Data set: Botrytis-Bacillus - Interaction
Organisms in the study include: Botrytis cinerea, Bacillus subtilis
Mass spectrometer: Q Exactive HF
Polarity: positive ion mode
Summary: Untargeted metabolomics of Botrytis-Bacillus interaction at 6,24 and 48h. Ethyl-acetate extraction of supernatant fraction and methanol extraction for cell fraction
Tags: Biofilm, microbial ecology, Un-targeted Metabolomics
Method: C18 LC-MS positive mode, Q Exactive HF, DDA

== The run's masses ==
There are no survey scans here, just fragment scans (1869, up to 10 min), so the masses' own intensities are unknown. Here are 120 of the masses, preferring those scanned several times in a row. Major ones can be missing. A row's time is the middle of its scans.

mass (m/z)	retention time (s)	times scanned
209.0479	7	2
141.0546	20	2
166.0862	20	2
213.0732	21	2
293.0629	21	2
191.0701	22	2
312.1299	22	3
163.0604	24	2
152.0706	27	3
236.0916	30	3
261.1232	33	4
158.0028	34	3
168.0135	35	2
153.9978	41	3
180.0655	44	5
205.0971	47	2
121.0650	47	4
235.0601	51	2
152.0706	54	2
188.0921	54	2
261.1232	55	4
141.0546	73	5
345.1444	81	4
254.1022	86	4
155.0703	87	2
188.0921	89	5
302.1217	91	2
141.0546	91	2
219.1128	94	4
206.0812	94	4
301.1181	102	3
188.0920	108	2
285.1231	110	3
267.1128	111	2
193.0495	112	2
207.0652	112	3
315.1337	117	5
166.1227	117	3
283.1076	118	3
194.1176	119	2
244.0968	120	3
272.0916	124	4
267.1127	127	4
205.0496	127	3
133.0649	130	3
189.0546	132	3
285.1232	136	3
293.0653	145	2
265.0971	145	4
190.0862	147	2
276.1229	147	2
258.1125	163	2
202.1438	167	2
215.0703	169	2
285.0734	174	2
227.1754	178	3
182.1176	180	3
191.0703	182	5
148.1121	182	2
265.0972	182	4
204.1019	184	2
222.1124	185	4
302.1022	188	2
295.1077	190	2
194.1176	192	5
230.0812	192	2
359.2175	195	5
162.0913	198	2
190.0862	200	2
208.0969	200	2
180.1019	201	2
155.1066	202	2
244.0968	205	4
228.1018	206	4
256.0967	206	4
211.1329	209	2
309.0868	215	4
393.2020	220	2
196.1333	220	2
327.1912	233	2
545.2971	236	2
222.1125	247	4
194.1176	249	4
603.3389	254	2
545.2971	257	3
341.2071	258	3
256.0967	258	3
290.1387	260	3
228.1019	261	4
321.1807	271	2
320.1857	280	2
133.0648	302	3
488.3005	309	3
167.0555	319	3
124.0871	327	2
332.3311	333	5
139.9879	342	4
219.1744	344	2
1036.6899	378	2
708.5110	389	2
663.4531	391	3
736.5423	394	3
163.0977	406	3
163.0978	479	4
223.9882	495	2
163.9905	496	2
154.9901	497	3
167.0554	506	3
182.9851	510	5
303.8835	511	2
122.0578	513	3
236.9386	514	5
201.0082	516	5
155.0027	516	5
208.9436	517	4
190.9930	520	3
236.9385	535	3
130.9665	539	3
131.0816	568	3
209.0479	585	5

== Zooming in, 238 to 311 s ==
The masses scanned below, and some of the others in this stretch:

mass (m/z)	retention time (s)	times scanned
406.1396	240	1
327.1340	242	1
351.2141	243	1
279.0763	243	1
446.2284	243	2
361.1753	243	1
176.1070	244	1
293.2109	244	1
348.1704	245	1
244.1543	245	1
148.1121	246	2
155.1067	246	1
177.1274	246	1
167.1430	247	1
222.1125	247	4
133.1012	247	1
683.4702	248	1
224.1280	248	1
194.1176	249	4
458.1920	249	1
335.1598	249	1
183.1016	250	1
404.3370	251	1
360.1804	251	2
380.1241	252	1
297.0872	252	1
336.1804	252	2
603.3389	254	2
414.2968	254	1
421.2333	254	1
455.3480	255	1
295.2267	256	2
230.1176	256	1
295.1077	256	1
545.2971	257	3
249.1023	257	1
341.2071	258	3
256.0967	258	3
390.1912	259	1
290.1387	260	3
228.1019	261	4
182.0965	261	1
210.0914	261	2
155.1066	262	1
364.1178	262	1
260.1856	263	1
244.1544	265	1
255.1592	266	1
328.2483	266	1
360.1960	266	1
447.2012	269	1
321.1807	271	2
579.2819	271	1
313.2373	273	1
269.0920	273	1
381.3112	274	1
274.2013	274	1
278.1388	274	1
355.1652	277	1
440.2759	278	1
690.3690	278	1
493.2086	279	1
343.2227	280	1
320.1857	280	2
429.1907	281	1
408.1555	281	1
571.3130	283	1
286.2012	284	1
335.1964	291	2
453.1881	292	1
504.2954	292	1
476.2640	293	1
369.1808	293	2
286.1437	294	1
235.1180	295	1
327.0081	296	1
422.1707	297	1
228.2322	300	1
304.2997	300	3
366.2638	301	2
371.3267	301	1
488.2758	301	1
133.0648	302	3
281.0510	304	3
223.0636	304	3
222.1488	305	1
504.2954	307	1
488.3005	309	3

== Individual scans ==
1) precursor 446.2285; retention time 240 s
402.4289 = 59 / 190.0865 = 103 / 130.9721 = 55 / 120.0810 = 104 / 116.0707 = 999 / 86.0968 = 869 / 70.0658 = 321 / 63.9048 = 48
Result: C23H32N3O6+; most likely C23H31N3O6 as [M+H]+. No structure assigned. Estimated probability 0.94.
Annotated peaks:
  m/z 70.0658 C4H8N+
  m/z 86.0968 C5H12N+
  m/z 116.0707 C5H10NO2+
  m/z 120.0810 C8H10N+
  m/z 190.0865 C11H12NO2+

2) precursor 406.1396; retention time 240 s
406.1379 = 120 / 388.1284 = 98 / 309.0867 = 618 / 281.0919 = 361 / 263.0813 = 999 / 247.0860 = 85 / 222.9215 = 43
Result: C22H20N3O5+; most likely C22H19N3O5 as [M+H]+. No structure assigned. Estimated probability 0.96.
Ranked candidates for C22H19N3O5 [M+H]+:
  O=C(O)C1CCCN1C(=O)c1cc2c([nH]c3ccccc32)c(-c2ccc(CO)o2)n1 (in silico) (0.21)
  not listed (0.79)
Annotated peaks:
  m/z 247.0860 C16H11N2O+
  m/z 263.0813 C16H11N2O2+
  m/z 281.0919 C16H13N2O3+
  m/z 309.0867 C17H13N2O4+ (C5H7NO lost)
  m/z 406.1379 C22H20N3O5+ precursor

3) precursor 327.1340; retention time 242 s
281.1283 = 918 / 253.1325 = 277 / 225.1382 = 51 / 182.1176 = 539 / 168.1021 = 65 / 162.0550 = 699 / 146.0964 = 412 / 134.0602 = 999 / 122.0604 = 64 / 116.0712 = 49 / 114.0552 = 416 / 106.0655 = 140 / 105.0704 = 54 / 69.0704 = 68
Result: C18H19N2O4+; most likely C18H18N2O4 as [M+H]+. No structure assigned. Estimated probability 0.87. Class: Carboxylic acids and derivatives.
Annotated peaks:
  m/z 69.0704 C5H9+
  m/z 105.0704 C8H9+
  m/z 106.0655 C7H8N+
  m/z 114.0552 C5H8NO2+
  m/z 116.0712 C5H10NO2+
  m/z 122.0604 C7H8NO+
  m/z 134.0602 C8H8NO+
  m/z 146.0964 C10H12N+
  m/z 162.0550 C9H8NO2+
  m/z 168.1021 C9H14NO2+
  m/z 225.1382 C15H17N2+
  m/z 281.1283 C17H17N2O2+ (CH2O2 lost)

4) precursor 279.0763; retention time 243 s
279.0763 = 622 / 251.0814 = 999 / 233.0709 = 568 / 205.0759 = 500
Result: C16H11N2O3+; most likely C16H10N2O3 as [M+H]+. No structure assigned. Estimated probability 0.98.
Ranked candidates for C16H10N2O3 [M+H]+:
  1-(furan-3-yl)-9H-pyrido[3,4-b]indole-3-carboxylic acid, O=C(O)c1cc2c([nH]c3ccccc32)c(-c2ccoc2)n1 (0.24)
  Dehydroxymethylflazine, O=C(O)c1cc2c([nH]c3ccccc32)c(-c2ccco2)n1 (0.23)
  O=C(O)C(=O)c1c[nH]c2c1ccc1c3ccccc3[nH]c12 (0.04)
  11-oxo-5,10-dihydroindolo[3,2-b]quinoline-9-carboxylic acid, O=C(O)c1cccc2c1[nH]c1c(=O)c3ccccc3[nH]c12 (0.03)
  not listed (0.46)
Annotated peaks:
  m/z 205.0759 C14H9N2+ (C2H2O3 lost)
  m/z 233.0709 C15H9N2O+ (CH2O2 lost)
  m/z 251.0814 C15H11N2O2+ (CO lost)
  m/z 279.0763 C16H11N2O3+ precursor

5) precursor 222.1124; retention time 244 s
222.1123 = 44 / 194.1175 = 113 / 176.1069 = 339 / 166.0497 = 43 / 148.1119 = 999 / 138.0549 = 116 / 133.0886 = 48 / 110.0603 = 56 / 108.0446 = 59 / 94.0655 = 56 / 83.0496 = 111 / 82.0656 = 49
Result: C12H16NO3+; most likely C12H15NO3 as [M+H]+. No structure assigned. Estimated probability 0.93.
Ranked candidates for C12H15NO3 [M+H]+:
  CCC(C)C1C(=O)OCc2ccc(C=O)n21 (0.21)
  CC(C)CC1C(=O)OCc2ccc(C=O)n21 (0.12)
  Cc1ccc(C=O)n1C1C(=O)OC(C)C1C (in silico) (0.03)
  not listed (0.64)
Annotated peaks:
  m/z 82.0656 C5H8N+
  m/z 83.0496 C5H7O+
  m/z 94.0655 C6H8N+
  m/z 108.0446 C6H6NO+
  m/z 110.0603 C6H8NO+
  m/z 138.0549 C7H8NO2+ (C5H8O lost)
  m/z 148.1119 C10H14N+ (C2H2O3 lost)
  m/z 166.0497 C8H8NO3+ (C4H8 lost)
  m/z 176.1069 C11H14NO+ (CH2O2 lost)
  m/z 194.1175 C11H16NO2+ (CO lost)
  m/z 222.1123 C12H16NO3+ precursor

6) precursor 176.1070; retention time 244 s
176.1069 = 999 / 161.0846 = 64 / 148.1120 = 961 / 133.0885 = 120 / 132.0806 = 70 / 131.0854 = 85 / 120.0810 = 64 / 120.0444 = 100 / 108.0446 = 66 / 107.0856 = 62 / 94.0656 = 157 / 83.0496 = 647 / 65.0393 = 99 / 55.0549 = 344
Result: Ion formula C11H14NO+; adduct and structure open. Estimated probability 0.99.
Annotated peaks:
  m/z 55.0549 C4H7+
  m/z 65.0393 C5H5+
  m/z 83.0496 C5H7O+ (C6H7N lost)
  m/z 94.0656 C6H8N+ (C5H6O lost)
  m/z 107.0856 C8H11+ (C3H3NO lost)
  m/z 108.0446 C6H6NO+ (C5H8 lost)
  m/z 120.0444 C7H6NO+ (C4H8 lost)
  m/z 120.0810 C8H10N+ (C3H4O lost)
  m/z 131.0854 C10H11+ (CH3NO lost)
  m/z 132.0806 C9H10N+ (C2H4O lost)
  m/z 148.1120 C10H14N+ (CO lost)
  m/z 176.1069 C11H14NO+ precursor

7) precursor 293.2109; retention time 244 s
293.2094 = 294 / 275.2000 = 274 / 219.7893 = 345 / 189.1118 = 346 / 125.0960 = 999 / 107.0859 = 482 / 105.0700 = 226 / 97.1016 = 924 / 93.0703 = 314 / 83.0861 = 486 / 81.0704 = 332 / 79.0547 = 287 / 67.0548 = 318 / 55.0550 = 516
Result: Ion formula C18H29O3+; adduct and structure open. Estimated probability 1.00.
Annotated peaks:
  m/z 55.0550 C4H7+
  m/z 67.0548 C5H7+
  m/z 79.0547 C6H7+
  m/z 81.0704 C6H9+
  m/z 83.0861 C6H11+
  m/z 93.0703 C7H9+
  m/z 97.1016 C7H13+
  m/z 105.0700 C8H9+
  m/z 107.0859 C8H11+
  m/z 125.0960 C8H13O+
  m/z 275.2000 C18H27O2+ (H2O lost)
  m/z 293.2094 C18H29O3+ precursor

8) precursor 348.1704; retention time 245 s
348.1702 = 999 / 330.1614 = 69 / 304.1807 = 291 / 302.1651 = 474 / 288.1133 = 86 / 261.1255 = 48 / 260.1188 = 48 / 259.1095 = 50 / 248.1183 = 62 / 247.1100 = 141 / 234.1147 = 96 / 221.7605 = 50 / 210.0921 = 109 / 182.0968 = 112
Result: C21H22N3O2+; most likely C21H21N3O2 as [M+H]+. No structure assigned. Estimated probability 0.89. Class: Carboxylic acids and derivatives.
Ranked candidates for C21H21N3O2 [M+H]+:
  CC(C)C(Nc1cnc(-c2ccccc2)c(-c2ccccc2)n1)C(=O)O (in silico) (0.16)
  not listed (0.84)
Annotated peaks:
  m/z 182.0968 C13H12N+
  m/z 210.0921 C14H12NO+
  m/z 234.1147 C16H14N2+•
  m/z 247.1100 C16H13N3+•
  m/z 248.1183 C16H14N3+
  m/z 260.1188 C17H14N3+ (C4H8O2 lost)
  m/z 261.1255 C17H15N3+•
  m/z 288.1133 C18H14N3O+ (C3H8O lost)
  m/z 302.1651 C20H20N3+ (CH2O2 lost)
  m/z 304.1807 C20H22N3+ (CO2 lost)
  m/z 330.1614 C21H20N3O+ (H2O lost)
  m/z 348.1702 C21H22N3O2+ precursor

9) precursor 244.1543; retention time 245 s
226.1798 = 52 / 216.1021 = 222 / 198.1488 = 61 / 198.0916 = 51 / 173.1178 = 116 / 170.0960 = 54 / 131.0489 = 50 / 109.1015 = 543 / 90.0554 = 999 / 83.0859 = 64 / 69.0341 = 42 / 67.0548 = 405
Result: Ion formula C12H22NO4+; adduct and structure open. Estimated probability 1.00.
Annotated peaks:
  m/z 67.0548 C5H7+
  m/z 69.0341 C4H5O+
  m/z 83.0859 C6H11+
  m/z 90.0554 C3H8NO2+
  m/z 109.1015 C8H13+
  m/z 131.0489 C9H7O+
  m/z 173.1178 C9H17O3+ (C3H5NO lost)
  m/z 198.1488 C11H20NO2+ (CH2O2 lost)

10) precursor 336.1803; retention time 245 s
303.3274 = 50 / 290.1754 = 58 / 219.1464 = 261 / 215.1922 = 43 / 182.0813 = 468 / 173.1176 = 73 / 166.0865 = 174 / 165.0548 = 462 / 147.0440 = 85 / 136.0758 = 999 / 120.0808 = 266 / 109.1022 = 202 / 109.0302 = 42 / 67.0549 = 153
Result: C18H26NO5+; most likely C18H25NO5 as [M+H]+. No structure assigned. Estimated probability 0.96.
Ranked candidates for C18H25NO5 [M+H]+:
  3-(4-hydroxyphenyl)-2-(3-oxononanoylamino)propanoic acid, CCCCCCC(=O)CC(=O)NC(Cc1ccc(O)cc1)C(=O)O (0.19)
  CC(=O)CCCCCCC(=O)NC(Cc1ccc(O)cc1)C(=O)O (in silico) (0.09)
  not listed (0.72)
Annotated peaks:
  m/z 67.0549 C5H7+
  m/z 109.1022 C8H13+
  m/z 120.0808 C8H10N+
  m/z 136.0758 C8H10NO+
  m/z 147.0440 C9H7O2+
  m/z 165.0548 C9H9O3+
  m/z 166.0865 C9H12NO2+
  m/z 173.1176 C9H17O3+
  m/z 182.0813 C9H12NO3+
  m/z 290.1754 C17H24NO3+ (CH2O2 lost)

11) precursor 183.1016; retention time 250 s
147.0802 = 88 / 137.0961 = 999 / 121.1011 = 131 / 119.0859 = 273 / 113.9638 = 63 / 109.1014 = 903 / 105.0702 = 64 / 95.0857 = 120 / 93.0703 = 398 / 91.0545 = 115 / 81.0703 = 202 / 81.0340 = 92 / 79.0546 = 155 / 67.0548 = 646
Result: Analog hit: Azelaic acid | O=C(O)CCCCCCCC(=O)O | [M+H-H2O]+ | delta +12.0000 | +C. That gives C10H15O3+. Treat the relationship as a lead only.
Annotated peaks:
  m/z 67.0548 C5H7+
  m/z 79.0546 C6H7+
  m/z 81.0340 C5H5O+
  m/z 81.0703 C6H9+
  m/z 91.0545 C7H7+ (C3H8O3 lost)
  m/z 93.0703 C7H9+ (C3H6O3 lost)
  m/z 95.0857 C7H11+ (C3H4O3 lost)
  m/z 105.0702 C8H9+ (C2H6O3 lost)
  m/z 109.1014 C8H13+ (C2H2O3 lost)
  m/z 119.0859 C9H11+ (CH2O2 + H2O lost)
  m/z 137.0961 C9H13O+ (CH2O2 lost)
  m/z 147.0802 C10H11O+ (2 H2O lost)

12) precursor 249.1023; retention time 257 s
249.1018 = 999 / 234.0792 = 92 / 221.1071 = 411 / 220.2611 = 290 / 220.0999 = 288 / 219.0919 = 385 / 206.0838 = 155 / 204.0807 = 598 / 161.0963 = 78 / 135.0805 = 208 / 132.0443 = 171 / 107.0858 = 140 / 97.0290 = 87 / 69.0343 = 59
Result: Ion formula C16H13N2O+; adduct and structure open. Estimated probability 1.00.
Annotated peaks:
  m/z 69.0343 C4H5O+
  m/z 132.0443 C8H6NO+
  m/z 204.0807 C15H10N+ (CH3NO lost)
  m/z 219.0919 C15H11N2+ (CH2O lost)
  m/z 220.0999 C15H12N2+•
  m/z 221.1071 C15H13N2+ (CO lost)
  m/z 234.0792 C15H10N2O+•
  m/z 249.1018 C16H13N2O+ precursor

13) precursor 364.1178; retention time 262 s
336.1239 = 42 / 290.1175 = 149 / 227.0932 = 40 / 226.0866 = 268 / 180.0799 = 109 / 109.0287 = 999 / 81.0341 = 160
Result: Ion formula C21H18NO5+; adduct and structure open. Estimated probability 0.97.
Annotated peaks:
  m/z 81.0341 C5H5O+
  m/z 109.0287 C6H5O2+
  m/z 226.0866 C14H12NO2+
  m/z 290.1175 C19H16NO2+ (C2H2O3 lost)
  m/z 336.1239 C20H18NO4+ (CO lost)

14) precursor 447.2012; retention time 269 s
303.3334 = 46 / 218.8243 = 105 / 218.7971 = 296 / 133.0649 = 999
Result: Ion formula C24H31O8+; adduct and structure open. Estimated probability 0.91.
Annotated peaks:
  m/z 133.0649 C9H9O+

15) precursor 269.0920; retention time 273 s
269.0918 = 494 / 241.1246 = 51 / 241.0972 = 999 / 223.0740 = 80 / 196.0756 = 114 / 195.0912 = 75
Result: C15H13N2O3+; most likely C15H12N2O3 as [M+H]+. No structure assigned. Estimated probability 0.97.
Ranked candidates for C15H12N2O3 [M+H]+:
  CCC(=O)c1nc(C(=O)O)cc2c1[nH]c1ccccc12 (in silico) (0.14)
  1-acetyl-4-methyl-9H-pyrido[3,4-b]indole-3-carboxylic acid, CC(=O)c1nc(C(=O)O)c(C)c2c1[nH]c1ccccc12 (0.11)
  CC(=O)c1nc(C(=O)O)cc2c3ccccc3n(C)c12 (in silico) (0.05)
  not listed (0.70)
Annotated peaks:
  m/z 195.0912 C13H11N2+ (C2H2O3 lost)
  m/z 196.0756 C13H10NO+ (C2H3NO2 lost)
  m/z 241.0972 C14H13N2O2+ (CO lost)
  m/z 269.0918 C15H13N2O3+ precursor

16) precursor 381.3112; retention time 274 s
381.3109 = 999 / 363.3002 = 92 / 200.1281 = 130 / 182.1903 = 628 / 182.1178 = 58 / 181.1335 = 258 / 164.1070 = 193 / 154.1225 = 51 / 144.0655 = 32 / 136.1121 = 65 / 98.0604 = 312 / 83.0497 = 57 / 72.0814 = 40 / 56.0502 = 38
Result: C22H41N2O3+; most likely C22H40N2O3 as [M+H]+. No structure assigned. Estimated probability 0.87.
Ranked candidates for C22H40N2O3 [M+H]+:
  CC1(C)CC2(CC(C)(C)N1O)OC1(CCCCCCCCCCC1)NC2=O (0.29)
  CC1(C)CC2(CC(C)(CO)N1)OC1(CCCCCCCCCCC1)NC2=O (in silico) (0.04)
  not listed (0.67)
Annotated peaks:
  m/z 56.0502 C3H6N+
  m/z 72.0814 C4H10N+
  m/z 83.0497 C5H7O+
  m/z 98.0604 C5H8NO+
  m/z 136.1121 C9H14N+
  m/z 144.0655 C6H10NO3+
  m/z 154.1225 C9H16NO+
  m/z 164.1070 C10H14NO+
  m/z 181.1335 C10H17N2O+
  m/z 182.1178 C10H16NO2+
  m/z 182.1903 C12H24N+
  m/z 200.1281 C10H18NO3+
  m/z 363.3002 C22H39N2O2+ (H2O lost)
  m/z 381.3109 C22H41N2O3+ precursor

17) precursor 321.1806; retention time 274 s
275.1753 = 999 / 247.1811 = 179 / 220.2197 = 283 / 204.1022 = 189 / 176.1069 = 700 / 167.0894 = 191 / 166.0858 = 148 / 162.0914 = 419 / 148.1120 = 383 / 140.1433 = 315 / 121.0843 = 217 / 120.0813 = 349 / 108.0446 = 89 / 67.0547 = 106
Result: Ion formula probably C17H25N2O4+. Estimated probability 0.68.
Annotated peaks:
  m/z 67.0547 C5H7+
  m/z 108.0446 C6H6NO+
  m/z 120.0813 C8H10N+
  m/z 140.1433 C9H18N+
  m/z 148.1120 C10H14N+
  m/z 162.0914 C10H12NO+
  m/z 166.0858 C9H12NO2+
  m/z 176.1069 C11H14NO+
  m/z 204.1022 C12H14NO2+
  m/z 247.1811 C15H23N2O+ (C2H2O3 lost)
  m/z 275.1753 C16H23N2O2+ (CH2O2 lost)

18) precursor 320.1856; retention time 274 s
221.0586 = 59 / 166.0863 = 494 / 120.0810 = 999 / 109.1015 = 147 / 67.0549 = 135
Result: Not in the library, but it fragments like 3-hydroxynonanoyl phenylalanine (CCCCCCC(O)CC(=O)NC(Cc1ccccc1)C(=O)O) offset by -2.0157 = -H2. Ion C18H26NO4+, neutral C18H25NO4. Reads as two fewer hydrogens (one more ring or double bond). Treat the relationship as a lead only.
Annotated peaks:
  m/z 67.0549 C5H7+
  m/z 109.1015 C8H13+
  m/z 120.0810 C8H10N+
  m/z 166.0863 C9H12NO2+

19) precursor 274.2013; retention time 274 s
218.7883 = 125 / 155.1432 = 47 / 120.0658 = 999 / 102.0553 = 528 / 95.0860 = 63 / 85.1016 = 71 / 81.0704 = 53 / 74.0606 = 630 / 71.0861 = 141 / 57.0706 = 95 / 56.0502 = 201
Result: C14H28NO4+; most likely C14H27NO4 as [M+H]+. No structure assigned. Estimated probability 1.00. Class: Carboxylic acids and derivatives.
Ranked candidates for C14H27NO4 [M+H]+:
  Thr-C10:0, CCCCCCCCCC(=O)NC(C(=O)O)C(C)O (in silico) (0.11)
  not listed (0.89)
Annotated peaks:
  m/z 56.0502 C3H6N+
  m/z 57.0706 C4H9+
  m/z 71.0861 C5H11+
  m/z 74.0606 C3H8NO+
  m/z 81.0704 C6H9+
  m/z 85.1016 C6H13+
  m/z 95.0860 C7H11+
  m/z 102.0553 C4H8NO2+
  m/z 120.0658 C4H10NO3+
  m/z 155.1432 C10H19O+

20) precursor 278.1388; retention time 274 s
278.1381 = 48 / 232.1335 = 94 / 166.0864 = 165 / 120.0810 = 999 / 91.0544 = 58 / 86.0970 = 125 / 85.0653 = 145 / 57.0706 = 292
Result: C15H20NO4+; most likely C15H19NO4 as [M+H]+. No structure assigned. Estimated probability 0.99. Class: Carboxylic acids and derivatives.
Ranked candidates for C15H19NO4 [M+H]+:
  CC(C)CC(=O)C(=O)NC(Cc1ccccc1)C(=O)O (in silico) (0.15)
  CCC(C)C(=O)C(=O)NC(Cc1ccccc1)C(=O)O (in silico) (0.03)
  not listed (0.82)
Annotated peaks:
  m/z 57.0706 C4H9+
  m/z 85.0653 C5H9O+
  m/z 86.0970 C5H12N+
  m/z 91.0544 C7H7+
  m/z 120.0810 C8H10N+
  m/z 166.0864 C9H12NO2+
  m/z 232.1335 C14H18NO2+ (CH2O2 lost)
  m/z 278.1381 C15H20NO4+ precursor

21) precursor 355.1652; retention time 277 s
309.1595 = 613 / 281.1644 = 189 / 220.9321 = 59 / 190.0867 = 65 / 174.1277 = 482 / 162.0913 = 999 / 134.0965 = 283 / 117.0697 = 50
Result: C20H23N2O4+; most likely C20H22N2O4 as [M+H]+. No structure assigned. Estimated probability 0.98.
Annotated peaks:
  m/z 117.0697 C9H9+
  m/z 134.0965 C9H12N+
  m/z 162.0913 C10H12NO+
  m/z 174.1277 C12H16N+
  m/z 190.0867 C11H12NO2+
  m/z 281.1644 C18H21N2O+ (C2H2O3 lost)
  m/z 309.1595 C19H21N2O2+ (CH2O2 lost)

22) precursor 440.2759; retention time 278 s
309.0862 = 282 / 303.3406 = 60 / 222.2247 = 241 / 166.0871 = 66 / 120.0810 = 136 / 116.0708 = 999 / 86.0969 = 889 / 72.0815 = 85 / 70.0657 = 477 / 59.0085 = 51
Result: C22H38N3O6+; most likely C22H37N3O6 as [M+H]+. No structure assigned. Estimated probability 0.91.
Annotated peaks:
  m/z 70.0657 C4H8N+
  m/z 72.0815 C4H10N+
  m/z 86.0969 C5H12N+
  m/z 116.0708 C5H10NO2+
  m/z 120.0810 C8H10N+
  m/z 166.0871 C9H12NO2+

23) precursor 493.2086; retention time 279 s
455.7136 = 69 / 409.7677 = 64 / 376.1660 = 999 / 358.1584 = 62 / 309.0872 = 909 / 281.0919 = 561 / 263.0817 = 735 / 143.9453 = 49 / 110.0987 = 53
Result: C26H29N4O6+; most likely C26H28N4O6 as [M+H]+. No structure assigned. Estimated probability 0.97.
Annotated peaks:
  m/z 263.0817 C16H11N2O2+
  m/z 281.0919 C16H13N2O3+
  m/z 309.0872 C17H13N2O4+
  m/z 376.1660 C22H22N3O3+

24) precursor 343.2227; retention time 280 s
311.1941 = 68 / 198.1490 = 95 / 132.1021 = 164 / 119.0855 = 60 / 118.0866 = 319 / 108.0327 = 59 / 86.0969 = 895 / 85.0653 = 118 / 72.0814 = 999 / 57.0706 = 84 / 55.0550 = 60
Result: C17H31N2O5+; most likely C17H30N2O5 as [M+H]+. No structure assigned. Estimated probability 0.99.
Annotated peaks:
  m/z 55.0550 C4H7+
  m/z 57.0706 C4H9+
  m/z 72.0814 C4H10N+
  m/z 85.0653 C5H9O+
  m/z 86.0969 C5H12N+
  m/z 118.0866 C5H12NO2+
  m/z 119.0855 C9H11+
  m/z 132.1021 C6H14NO2+
  m/z 198.1490 C11H20NO2+

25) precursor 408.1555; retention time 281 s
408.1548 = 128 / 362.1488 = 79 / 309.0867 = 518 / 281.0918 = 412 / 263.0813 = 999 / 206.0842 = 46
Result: C22H22N3O5+; most likely C22H21N3O5 as [M+H]+. No structure assigned. Estimated probability 0.96.
Ranked candidates for C22H21N3O5 [M+H]+:
  CC(C)C(NC(=O)c1cc2c([nH]c3ccccc32)c(-c2ccc(CO)o2)n1)C(=O)O (in silico) (0.23)
  not listed (0.77)
Annotated peaks:
  m/z 263.0813 C16H11N2O2+
  m/z 281.0918 C16H13N2O3+
  m/z 309.0867 C17H13N2O4+ (C5H9NO lost)
  m/z 408.1548 C22H22N3O5+ precursor

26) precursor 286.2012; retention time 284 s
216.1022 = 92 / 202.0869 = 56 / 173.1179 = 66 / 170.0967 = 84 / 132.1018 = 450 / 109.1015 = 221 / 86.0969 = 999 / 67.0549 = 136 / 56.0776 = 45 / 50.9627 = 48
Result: Ion formula C15H28NO4+; adduct and structure open. Estimated probability 1.00. Class: Carboxylic acids and derivatives.
Annotated peaks:
  m/z 67.0549 C5H7+
  m/z 86.0969 C5H12N+
  m/z 109.1015 C8H13+
  m/z 132.1018 C6H14NO2+
  m/z 170.0967 C12H12N+
  m/z 173.1179 C9H17O3+

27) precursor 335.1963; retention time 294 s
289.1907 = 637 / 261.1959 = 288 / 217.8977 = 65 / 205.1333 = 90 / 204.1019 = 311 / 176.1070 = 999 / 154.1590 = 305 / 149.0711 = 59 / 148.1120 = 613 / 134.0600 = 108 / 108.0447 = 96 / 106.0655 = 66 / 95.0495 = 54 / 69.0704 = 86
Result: C18H27N2O4+; most likely C18H26N2O4 as [M+H]+. No structure assigned. Estimated probability 0.86. Class: Carboxylic acids and derivatives.
Annotated peaks:
  m/z 69.0704 C5H9+
  m/z 95.0495 C6H7O+
  m/z 106.0655 C7H8N+
  m/z 108.0447 C6H6NO+
  m/z 134.0600 C8H8NO+
  m/z 148.1120 C10H14N+
  m/z 149.0711 C8H9N2O+
  m/z 154.1590 C10H20N+
  m/z 176.1070 C11H14NO+
  m/z 204.1019 C12H14NO2+
  m/z 205.1333 C12H17N2O+
  m/z 261.1959 C16H25N2O+ (C2H2O3 lost)
  m/z 289.1907 C17H25N2O2+ (CH2O2 lost)

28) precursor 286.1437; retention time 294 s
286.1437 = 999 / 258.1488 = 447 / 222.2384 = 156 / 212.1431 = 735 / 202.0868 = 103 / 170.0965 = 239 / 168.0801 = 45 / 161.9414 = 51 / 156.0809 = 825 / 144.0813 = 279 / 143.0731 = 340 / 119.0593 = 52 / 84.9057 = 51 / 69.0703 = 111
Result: C17H20NO3+; most likely C17H19NO3 as [M+H]+. No structure assigned. Estimated probability 0.79.
Ranked candidates for C17H19NO3 [M+H]+:
  2-[formyl(naphthalen-1-yl)amino]-4-methylpentanoic acid, CC(C)CC(C(=O)O)N(C=O)c1cccc2ccccc12 (0.09)
  CC(C)CC(C(=O)O)N(C=O)c1ccc2ccccc2c1 (in silico) (0.05)
  not listed (0.86)
Annotated peaks:
  m/z 69.0703 C5H9+
  m/z 143.0731 C10H9N+•
  m/z 144.0813 C10H10N+
  m/z 156.0809 C11H10N+
  m/z 168.0801 C12H10N+
  m/z 170.0965 C12H12N+
  m/z 202.0868 C12H12NO2+ (C5H8O lost)
  m/z 212.1431 C15H18N+ (C2H2O3 lost)
  m/z 258.1488 C16H20NO2+ (CO lost)
  m/z 286.1437 C17H20NO3+ precursor

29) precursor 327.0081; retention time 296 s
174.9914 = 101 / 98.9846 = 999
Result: Ion formula C9H19Cl3O4P+; adduct and structure open.

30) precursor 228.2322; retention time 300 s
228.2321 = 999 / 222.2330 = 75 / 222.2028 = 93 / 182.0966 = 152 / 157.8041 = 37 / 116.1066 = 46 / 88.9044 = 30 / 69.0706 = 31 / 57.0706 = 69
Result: C14H30NO+; most likely C14H29NO as [M+H]+. No structure assigned.

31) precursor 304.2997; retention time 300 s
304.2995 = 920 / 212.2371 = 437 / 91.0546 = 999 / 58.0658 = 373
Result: [M]+ of C21H38N: Benzododecinium, CCCCCCCCCCCC[N+](C)(C)Cc1ccccc1, or an isomer much like it. Estimated probability 0.97. Class: Benzene and substituted derivatives.
Annotated peaks:
  m/z 58.0658 C3H8N+
  m/z 91.0546 C7H7+
  m/z 212.2371 C14H30N+ (C7H8 lost)
  m/z 304.2995 C21H38N+ precursor

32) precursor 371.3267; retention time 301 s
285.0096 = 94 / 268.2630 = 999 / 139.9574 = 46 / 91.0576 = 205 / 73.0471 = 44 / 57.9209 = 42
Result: Ion formula C21H43N2O3+; adduct and structure open. A better scan would help confirm this. Estimated probability 0.95.
Annotated peaks:
  m/z 268.2630 C17H34NO+

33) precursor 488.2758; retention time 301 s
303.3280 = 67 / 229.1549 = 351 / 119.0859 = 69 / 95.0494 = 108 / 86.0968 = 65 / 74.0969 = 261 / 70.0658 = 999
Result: C26H38N3O6+; most likely C26H37N3O6 as [M+H]+. No structure assigned. Estimated probability 0.97.
Annotated peaks:
  m/z 70.0658 C4H8N+
  m/z 74.0969 C4H12N+
  m/z 86.0968 C5H12N+
  m/z 95.0494 C6H7O+
  m/z 119.0859 C9H11+
  m/z 229.1549 C11H21N2O3+

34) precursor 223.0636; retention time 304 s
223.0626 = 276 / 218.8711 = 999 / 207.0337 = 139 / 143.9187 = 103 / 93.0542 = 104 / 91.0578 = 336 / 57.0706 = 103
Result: Likely metal adduct ion. A better scan would help confirm this. Estimated probability 0.82.

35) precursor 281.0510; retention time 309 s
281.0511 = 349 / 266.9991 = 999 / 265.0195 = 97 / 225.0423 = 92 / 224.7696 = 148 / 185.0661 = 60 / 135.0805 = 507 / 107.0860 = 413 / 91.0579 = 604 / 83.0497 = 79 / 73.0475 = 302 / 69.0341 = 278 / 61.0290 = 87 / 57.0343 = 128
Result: Likely siloxane background ion. Estimated probability 0.95.

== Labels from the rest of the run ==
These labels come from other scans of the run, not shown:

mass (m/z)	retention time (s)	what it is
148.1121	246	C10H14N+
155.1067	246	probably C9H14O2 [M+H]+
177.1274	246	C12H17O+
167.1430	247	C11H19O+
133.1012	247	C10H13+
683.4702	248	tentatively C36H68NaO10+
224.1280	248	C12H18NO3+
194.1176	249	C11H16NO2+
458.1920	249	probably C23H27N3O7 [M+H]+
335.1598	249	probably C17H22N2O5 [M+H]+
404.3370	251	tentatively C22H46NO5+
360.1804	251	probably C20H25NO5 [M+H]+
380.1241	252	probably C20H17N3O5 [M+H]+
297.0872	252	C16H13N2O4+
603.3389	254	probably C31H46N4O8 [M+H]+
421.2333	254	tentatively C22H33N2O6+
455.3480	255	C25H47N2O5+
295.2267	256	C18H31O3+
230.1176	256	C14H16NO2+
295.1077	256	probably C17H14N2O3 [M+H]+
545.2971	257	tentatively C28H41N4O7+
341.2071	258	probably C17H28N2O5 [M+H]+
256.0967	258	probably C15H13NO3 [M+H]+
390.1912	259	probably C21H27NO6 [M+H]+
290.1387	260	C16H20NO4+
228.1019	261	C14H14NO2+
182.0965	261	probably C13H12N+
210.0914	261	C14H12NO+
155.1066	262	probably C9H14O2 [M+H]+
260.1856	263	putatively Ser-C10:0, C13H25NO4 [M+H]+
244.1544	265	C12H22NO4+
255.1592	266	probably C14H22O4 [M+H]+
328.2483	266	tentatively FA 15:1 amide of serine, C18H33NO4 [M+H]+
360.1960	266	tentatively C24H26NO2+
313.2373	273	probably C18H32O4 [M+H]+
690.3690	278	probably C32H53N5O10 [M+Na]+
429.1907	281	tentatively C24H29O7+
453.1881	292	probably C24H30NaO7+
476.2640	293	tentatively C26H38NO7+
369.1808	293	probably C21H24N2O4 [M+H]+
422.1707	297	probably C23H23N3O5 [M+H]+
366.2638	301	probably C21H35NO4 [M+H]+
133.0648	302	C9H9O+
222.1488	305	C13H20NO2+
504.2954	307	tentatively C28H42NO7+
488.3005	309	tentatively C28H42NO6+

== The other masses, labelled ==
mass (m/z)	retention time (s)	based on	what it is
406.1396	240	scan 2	probably C22H19N3O5 [M+H]+
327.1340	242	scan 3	probably C18H18N2O4 [M+H]+
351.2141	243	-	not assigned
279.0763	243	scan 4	probably C16H10N2O3 [M+H]+
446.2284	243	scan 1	probably C23H31N3O6 [M+H]+
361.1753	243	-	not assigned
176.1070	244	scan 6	C11H14NO+
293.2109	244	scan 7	C18H29O3+
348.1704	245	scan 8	probably C21H21N3O2 [M+H]+
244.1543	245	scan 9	C12H22NO4+
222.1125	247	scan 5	probably C12H15NO3 [M+H]+
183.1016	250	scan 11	C10H15O3+
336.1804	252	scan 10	probably C18H25NO5 [M+H]+
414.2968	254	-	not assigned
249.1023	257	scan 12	C16H13N2O+
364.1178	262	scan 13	C21H18NO5+
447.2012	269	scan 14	C24H31O8+
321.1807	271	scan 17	tentatively C17H25N2O4+
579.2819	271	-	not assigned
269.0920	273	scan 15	probably C15H12N2O3 [M+H]+
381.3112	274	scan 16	probably C22H40N2O3 [M+H]+
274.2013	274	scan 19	probably C14H27NO4 [M+H]+
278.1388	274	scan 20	probably C15H19NO4 [M+H]+
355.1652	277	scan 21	probably C20H22N2O4 [M+H]+
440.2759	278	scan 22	probably C22H37N3O6 [M+H]+
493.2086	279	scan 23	probably C26H28N4O6 [M+H]+
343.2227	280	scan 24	probably C17H30N2O5 [M+H]+
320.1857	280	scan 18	C18H26NO4+
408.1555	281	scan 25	probably C22H21N3O5 [M+H]+
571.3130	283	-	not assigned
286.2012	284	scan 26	C15H28NO4+
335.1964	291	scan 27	probably C18H26N2O4 [M+H]+
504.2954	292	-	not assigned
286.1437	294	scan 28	probably C17H19NO3 [M+H]+
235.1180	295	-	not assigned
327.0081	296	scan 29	probably C9H19Cl3O4P+
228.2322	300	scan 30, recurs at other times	probably C14H29NO [M+H]+ (perhaps background, or a peak's tail)
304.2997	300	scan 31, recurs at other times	Benzododecinium or an isomer, C21H38N [M]+, usually a lab contaminant (perhaps background, or a peak's tail)
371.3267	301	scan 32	probably C21H43N2O3+
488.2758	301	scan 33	probably C26H37N3O6 [M+H]+
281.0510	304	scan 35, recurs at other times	probably a siloxane background ion (perhaps background, or a peak's tail)
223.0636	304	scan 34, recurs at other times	probably a metal adduct ion (perhaps background, or a peak's tail)